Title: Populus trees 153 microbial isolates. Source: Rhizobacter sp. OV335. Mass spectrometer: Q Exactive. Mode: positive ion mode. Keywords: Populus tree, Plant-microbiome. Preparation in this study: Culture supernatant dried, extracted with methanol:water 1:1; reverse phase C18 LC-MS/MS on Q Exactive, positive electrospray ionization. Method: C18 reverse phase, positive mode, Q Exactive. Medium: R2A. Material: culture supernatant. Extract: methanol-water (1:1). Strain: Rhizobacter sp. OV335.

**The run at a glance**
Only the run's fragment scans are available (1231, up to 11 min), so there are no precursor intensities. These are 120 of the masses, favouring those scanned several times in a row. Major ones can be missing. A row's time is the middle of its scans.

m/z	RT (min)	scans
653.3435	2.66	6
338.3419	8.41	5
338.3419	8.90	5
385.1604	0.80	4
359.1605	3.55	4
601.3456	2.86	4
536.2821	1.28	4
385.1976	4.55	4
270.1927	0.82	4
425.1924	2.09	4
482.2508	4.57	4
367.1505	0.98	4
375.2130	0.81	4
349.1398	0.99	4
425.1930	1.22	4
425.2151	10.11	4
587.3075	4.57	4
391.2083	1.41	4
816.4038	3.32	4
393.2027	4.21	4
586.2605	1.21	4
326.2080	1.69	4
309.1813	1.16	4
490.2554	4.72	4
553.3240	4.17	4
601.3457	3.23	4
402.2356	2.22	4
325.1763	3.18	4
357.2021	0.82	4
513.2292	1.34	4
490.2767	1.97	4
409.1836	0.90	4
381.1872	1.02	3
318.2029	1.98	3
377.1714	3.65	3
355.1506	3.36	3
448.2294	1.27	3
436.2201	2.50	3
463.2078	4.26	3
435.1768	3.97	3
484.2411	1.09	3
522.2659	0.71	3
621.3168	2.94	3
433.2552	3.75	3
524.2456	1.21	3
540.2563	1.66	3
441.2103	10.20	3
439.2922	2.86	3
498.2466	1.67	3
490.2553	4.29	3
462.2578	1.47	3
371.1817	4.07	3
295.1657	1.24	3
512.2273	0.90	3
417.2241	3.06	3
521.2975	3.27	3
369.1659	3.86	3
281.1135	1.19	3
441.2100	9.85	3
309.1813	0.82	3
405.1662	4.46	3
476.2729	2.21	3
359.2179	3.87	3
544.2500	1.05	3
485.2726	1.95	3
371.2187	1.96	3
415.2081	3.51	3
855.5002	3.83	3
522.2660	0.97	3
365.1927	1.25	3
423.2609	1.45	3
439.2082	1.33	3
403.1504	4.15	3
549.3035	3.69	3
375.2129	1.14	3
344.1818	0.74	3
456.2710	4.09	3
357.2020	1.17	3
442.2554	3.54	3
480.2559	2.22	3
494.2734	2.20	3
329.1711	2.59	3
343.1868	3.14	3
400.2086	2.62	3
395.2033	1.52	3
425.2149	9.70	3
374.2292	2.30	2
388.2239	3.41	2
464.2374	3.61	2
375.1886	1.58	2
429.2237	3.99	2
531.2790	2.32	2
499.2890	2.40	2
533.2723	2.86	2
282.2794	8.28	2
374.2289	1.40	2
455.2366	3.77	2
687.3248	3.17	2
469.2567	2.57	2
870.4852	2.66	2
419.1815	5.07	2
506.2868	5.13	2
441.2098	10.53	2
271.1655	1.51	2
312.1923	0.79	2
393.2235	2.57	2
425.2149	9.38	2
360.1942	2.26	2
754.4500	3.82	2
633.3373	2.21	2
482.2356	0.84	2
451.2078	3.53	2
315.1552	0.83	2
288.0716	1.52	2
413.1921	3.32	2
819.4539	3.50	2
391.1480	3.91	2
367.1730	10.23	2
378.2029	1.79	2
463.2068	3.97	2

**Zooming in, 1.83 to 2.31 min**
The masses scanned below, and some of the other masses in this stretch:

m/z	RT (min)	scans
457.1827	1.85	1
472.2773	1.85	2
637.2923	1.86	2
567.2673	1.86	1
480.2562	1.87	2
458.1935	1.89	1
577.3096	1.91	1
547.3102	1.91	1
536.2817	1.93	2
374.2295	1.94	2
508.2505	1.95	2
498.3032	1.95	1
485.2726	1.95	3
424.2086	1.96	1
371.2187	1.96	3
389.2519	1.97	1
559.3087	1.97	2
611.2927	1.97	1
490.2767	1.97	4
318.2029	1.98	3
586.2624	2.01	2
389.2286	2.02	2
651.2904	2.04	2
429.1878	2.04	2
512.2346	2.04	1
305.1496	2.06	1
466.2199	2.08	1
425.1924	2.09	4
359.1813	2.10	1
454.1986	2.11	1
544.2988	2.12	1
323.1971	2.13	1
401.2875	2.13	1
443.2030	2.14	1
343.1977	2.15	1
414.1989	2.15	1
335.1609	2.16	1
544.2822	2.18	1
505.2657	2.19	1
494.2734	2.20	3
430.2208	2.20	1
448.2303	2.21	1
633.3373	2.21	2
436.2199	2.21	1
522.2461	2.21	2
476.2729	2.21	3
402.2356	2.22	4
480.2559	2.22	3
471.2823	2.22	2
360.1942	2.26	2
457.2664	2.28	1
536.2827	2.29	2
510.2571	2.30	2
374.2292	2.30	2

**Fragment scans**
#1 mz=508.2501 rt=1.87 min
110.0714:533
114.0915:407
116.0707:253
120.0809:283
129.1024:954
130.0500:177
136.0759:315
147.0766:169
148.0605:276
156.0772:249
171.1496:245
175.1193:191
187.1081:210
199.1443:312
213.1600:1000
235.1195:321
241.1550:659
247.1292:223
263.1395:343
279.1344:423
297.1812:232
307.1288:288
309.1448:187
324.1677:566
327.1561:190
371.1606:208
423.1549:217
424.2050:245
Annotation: Small ions: 156.0772 C6H10N3O2+, 148.0605 C5H10NO4+, 116.0707 C5H10NO2+, 114.0915 C6H12NO+, 110.0714 C5H8N3+. Possible markers: 110.0714 (histidine immonium).

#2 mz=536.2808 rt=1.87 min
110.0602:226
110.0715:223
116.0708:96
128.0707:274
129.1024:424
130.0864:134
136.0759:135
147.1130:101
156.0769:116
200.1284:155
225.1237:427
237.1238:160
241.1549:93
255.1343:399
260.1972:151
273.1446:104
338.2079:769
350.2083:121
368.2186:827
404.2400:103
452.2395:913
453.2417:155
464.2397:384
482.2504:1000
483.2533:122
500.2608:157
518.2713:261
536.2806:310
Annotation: Ranked ion formulas (unconfirmed): C23H42N3O11+, score 0.48. Neutral losses: H2O to 518.2713, 2 H2O to 500.2608, 3 H2O to 482.2504, C5H8O4 to 404.2400. Small ions: 156.0769 C6H10N3O2+, 130.0864 C6H12NO2+, 128.0707 C6H10NO2+, 110.0715 C5H8N3+, 110.0602 C6H8NO+. Possible markers: 110.0715 (histidine immonium).

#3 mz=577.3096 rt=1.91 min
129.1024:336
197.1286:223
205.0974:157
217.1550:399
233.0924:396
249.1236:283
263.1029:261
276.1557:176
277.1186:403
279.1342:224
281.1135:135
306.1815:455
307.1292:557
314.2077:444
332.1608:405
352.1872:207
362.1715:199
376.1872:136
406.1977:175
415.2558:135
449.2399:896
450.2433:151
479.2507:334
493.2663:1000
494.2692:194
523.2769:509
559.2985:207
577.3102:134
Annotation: Ranked ion formulas (unconfirmed): C28H46N2NaO9+, score 0.11. Neutral losses: H2O to 559.2985, 3 H2O to 523.2769, C6H10O5 to 415.2558.

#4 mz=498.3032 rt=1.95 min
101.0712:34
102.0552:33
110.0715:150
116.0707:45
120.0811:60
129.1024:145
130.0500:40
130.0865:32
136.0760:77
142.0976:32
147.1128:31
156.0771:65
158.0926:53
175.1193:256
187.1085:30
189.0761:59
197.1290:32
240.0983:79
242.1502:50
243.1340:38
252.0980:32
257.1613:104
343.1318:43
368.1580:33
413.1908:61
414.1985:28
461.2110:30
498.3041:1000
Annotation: Small ions: 158.0926 C6H12N3O2+, 156.0771 C6H10N3O2+, 130.0500 C5H8NO3+, 116.0707 C5H10NO2+, 110.0715 C5H8N3+. Possible markers: 110.0715 (histidine immonium).

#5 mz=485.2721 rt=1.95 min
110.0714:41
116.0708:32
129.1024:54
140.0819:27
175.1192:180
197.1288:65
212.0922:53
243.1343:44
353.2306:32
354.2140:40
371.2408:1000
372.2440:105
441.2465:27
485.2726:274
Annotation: Best ion formula, uncertain: C21H37N6O7+. (p = 0.59)

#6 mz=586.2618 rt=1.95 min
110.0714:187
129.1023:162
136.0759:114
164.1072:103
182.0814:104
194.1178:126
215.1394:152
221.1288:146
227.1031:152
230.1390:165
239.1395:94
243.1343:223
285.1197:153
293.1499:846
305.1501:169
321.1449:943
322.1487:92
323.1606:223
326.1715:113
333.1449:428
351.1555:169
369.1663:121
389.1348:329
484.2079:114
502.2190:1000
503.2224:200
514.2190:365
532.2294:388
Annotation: Ranked ion formulas (unconfirmed): C27H36N7O8+, score 0.09. Neutral losses: 3 H2O to 532.2294. Small ions: 164.1072 C10H14NO+, 110.0714 C5H8N3+. Possible markers: 110.0714 (histidine immonium).

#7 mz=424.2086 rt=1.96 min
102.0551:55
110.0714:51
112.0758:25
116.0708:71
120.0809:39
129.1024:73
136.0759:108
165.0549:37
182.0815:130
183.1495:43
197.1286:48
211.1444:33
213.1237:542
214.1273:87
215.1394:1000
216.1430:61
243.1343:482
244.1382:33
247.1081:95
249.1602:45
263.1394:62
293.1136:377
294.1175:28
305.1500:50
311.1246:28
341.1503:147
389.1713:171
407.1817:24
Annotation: [M+H]+ of C20H29N3O7; a weak lead is Ile-Tyr-Glu, CCC(C)C(N)C(=O)NC(Cc1ccc(O)cc1)C(=O)NC(CCC(=O)O)C(=O)O or something close to it. (p = 0.52)

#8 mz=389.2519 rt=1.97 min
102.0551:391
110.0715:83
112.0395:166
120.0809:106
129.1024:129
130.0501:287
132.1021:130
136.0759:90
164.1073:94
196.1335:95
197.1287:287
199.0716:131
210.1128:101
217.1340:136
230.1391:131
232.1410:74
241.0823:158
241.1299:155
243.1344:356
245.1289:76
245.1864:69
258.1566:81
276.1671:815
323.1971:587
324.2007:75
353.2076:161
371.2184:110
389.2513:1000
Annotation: Best ion formula, uncertain: C16H33N6O5+. A better scan would help confirm this. (p = 0.70)

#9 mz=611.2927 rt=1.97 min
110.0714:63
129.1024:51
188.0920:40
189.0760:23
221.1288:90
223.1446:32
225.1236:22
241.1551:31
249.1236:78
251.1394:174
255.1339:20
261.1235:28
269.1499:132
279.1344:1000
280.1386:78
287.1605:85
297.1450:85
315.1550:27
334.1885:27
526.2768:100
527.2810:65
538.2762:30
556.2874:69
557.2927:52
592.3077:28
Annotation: Small ions: 110.0714 C5H8N3+.

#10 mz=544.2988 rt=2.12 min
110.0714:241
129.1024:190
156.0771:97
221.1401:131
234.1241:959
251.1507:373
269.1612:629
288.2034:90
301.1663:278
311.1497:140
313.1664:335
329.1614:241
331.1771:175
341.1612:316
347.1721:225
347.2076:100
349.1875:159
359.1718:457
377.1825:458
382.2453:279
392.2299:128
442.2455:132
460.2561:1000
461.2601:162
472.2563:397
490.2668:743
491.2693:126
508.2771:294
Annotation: Best ion formula, uncertain: C24H42N5O9+. (p = 0.55)

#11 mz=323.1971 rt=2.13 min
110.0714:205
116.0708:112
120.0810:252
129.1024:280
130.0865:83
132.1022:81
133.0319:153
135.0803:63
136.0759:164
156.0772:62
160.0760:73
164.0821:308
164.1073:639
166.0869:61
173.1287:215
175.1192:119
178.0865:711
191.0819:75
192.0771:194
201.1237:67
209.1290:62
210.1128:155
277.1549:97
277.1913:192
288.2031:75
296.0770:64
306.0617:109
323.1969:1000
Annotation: Best ion formula, uncertain: C17H27N2O4+. (p = 0.64)

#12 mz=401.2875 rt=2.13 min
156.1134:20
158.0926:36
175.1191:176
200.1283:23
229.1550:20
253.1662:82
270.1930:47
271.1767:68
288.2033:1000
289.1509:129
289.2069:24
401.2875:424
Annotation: [M+H]+ of C18H36N6O4; probably leucylisoleucylarginine, CCC(C)C(NC(=O)C(N)CC(C)C)C(=O)NC(CCCN=C(N)N)C(=O)O or a near isomer. (p = 0.74) Class: Polypeptides.

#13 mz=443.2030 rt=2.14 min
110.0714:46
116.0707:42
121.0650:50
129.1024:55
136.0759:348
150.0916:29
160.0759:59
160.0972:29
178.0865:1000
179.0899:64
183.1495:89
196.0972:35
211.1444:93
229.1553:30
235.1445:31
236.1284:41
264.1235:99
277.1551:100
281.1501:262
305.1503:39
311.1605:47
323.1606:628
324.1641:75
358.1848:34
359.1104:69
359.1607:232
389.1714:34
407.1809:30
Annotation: Ion C20H31N2O9+, likely [M+H]+ of C20H30N2O9; structure open. (p = 0.88)

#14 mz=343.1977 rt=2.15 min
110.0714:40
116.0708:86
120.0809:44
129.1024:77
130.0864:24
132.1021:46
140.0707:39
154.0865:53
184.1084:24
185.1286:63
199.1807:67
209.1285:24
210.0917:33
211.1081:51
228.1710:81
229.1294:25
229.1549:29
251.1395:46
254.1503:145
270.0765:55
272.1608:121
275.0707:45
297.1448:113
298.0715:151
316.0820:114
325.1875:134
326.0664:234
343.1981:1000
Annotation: Best ion formula, uncertain: C15H27N4O5+. A better scan would help confirm this. (p = 0.86)

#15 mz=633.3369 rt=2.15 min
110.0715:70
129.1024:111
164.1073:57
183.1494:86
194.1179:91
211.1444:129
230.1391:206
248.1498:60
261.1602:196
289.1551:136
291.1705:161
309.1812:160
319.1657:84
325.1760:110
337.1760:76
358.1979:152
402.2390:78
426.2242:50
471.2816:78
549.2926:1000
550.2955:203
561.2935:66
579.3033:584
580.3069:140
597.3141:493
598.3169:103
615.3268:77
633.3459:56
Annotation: Small ions: 164.1073 C10H14NO+, 110.0715 C5H8N3+.

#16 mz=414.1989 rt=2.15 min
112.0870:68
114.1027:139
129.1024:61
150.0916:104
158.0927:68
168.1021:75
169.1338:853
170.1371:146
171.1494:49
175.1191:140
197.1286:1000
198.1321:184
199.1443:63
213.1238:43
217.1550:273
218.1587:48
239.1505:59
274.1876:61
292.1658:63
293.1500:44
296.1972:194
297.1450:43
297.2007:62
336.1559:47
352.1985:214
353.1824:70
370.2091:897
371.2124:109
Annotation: Best ion formula, uncertain: C20H29N3NaO5+. Another ion of the same compound would help confirm this. (p = 0.61)

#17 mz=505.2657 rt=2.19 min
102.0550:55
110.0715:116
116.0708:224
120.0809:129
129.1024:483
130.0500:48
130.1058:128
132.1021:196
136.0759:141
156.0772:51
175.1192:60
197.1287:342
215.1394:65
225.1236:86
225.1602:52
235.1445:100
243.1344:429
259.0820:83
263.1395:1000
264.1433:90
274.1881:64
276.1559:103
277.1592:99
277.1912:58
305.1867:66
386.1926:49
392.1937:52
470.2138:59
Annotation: Ion C25H37N4O7+, likely [M+H]+ of C25H36N4O7; structure open. (p = 0.90)

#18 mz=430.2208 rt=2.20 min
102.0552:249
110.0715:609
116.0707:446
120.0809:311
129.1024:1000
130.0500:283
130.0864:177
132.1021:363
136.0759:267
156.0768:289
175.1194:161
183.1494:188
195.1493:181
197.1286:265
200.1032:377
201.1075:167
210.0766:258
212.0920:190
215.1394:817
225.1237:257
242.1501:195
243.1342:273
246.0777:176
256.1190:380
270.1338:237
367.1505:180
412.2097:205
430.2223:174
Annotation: Neutral losses: H2O to 412.2097. Small ions: 156.0768 C6H10N3O2+, 132.1021 C6H14NO2+, 130.0500 C5H8NO3+, 116.0707 C5H10NO2+, 110.0715 C5H8N3+. Possible markers: 110.0715 (histidine immonium).

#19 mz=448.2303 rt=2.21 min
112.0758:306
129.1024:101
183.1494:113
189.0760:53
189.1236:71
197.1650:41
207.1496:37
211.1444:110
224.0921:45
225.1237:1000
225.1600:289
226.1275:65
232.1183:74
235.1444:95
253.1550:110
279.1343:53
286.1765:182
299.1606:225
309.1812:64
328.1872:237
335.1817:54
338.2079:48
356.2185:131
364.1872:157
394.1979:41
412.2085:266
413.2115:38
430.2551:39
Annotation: Ion C19H34N3O9+, likely [M+H]+ of C19H33N3O9; structure open. (p = 0.81)

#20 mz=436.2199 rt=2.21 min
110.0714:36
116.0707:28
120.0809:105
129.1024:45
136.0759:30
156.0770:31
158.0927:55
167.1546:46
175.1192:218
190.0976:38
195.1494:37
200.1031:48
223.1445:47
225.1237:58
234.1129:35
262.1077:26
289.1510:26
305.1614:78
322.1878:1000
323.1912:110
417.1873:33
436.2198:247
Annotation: Best ion formula, uncertain: C20H30N5O6+. (p = 0.77)

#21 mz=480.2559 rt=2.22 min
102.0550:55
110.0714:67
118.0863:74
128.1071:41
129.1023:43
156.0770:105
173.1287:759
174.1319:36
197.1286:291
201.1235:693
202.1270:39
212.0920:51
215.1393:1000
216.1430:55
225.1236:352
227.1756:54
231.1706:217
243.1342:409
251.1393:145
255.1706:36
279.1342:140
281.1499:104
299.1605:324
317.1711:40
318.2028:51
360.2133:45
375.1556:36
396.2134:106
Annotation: Ion C20H38N3O10+, likely [M+H]+ of C20H37N3O10; structure open. (p = 0.85)

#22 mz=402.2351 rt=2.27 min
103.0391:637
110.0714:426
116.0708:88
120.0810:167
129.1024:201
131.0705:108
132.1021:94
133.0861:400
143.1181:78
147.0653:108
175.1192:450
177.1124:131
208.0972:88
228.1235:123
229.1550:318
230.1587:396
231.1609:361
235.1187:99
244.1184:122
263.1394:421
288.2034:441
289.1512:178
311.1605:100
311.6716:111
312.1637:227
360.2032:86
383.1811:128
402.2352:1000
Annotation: Ion C17H32N5O6+, likely [M+H]+ of C17H31N5O6; structure open. A better scan would help confirm this. (p = 0.91)

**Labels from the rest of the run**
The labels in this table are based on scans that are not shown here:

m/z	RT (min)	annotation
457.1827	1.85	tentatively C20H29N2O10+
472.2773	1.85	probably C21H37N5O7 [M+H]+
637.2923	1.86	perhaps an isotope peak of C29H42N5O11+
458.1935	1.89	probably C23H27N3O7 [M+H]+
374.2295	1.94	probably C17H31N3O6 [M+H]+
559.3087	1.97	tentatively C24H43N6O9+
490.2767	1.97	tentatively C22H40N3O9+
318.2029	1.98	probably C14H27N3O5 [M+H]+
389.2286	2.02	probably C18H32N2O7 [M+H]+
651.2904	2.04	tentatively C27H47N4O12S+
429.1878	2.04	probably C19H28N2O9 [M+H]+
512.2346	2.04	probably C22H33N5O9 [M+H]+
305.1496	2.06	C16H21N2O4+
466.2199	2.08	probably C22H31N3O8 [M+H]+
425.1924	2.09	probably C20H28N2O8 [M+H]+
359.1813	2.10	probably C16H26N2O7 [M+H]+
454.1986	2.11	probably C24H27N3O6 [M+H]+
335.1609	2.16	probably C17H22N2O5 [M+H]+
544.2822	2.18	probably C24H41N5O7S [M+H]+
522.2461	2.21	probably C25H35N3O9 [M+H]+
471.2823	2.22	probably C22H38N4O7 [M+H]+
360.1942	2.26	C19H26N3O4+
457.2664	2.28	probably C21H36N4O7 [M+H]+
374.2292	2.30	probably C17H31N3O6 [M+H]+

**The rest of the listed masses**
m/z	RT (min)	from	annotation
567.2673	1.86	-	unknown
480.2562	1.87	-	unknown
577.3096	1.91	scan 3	unknown
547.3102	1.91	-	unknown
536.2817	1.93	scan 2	unknown
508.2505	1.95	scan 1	unknown
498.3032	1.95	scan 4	unknown
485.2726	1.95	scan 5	tentatively C21H37N6O7+
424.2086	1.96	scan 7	tentatively Ile-Tyr-Glu or an isomer, C20H29N3O7 [M+H]+
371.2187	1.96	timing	probably [M+H-H2O]+ of the molecule that gives 389.2286 (C18H32N2O7)
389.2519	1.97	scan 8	tentatively C16H33N6O5+
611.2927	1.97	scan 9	unknown
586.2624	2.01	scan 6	unknown
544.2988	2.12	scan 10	tentatively C24H42N5O9+
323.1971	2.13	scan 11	tentatively C17H27N2O4+
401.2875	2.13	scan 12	likely leucylisoleucylarginine or an isomer, C18H36N6O4 [M+H]+
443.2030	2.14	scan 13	probably C20H30N2O9 [M+H]+
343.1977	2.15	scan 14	tentatively C15H27N4O5+
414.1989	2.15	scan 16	tentatively C20H29N3NaO5+
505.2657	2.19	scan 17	probably C25H36N4O7 [M+H]+
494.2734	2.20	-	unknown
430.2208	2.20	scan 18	unknown
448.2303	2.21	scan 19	probably C19H33N3O9 [M+H]+
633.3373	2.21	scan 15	unknown
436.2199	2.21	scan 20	tentatively C20H30N5O6+
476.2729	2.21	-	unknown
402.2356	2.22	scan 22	probably C17H31N5O6 [M+H]+
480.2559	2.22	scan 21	probably C20H37N3O10 [M+H]+
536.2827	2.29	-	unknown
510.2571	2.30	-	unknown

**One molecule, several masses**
- At 2.02 min, 2 masses probably come from one molecule, C18H32N2O7: 389.2286 [M+H]+ and 371.2187 [M+H-H2O]+.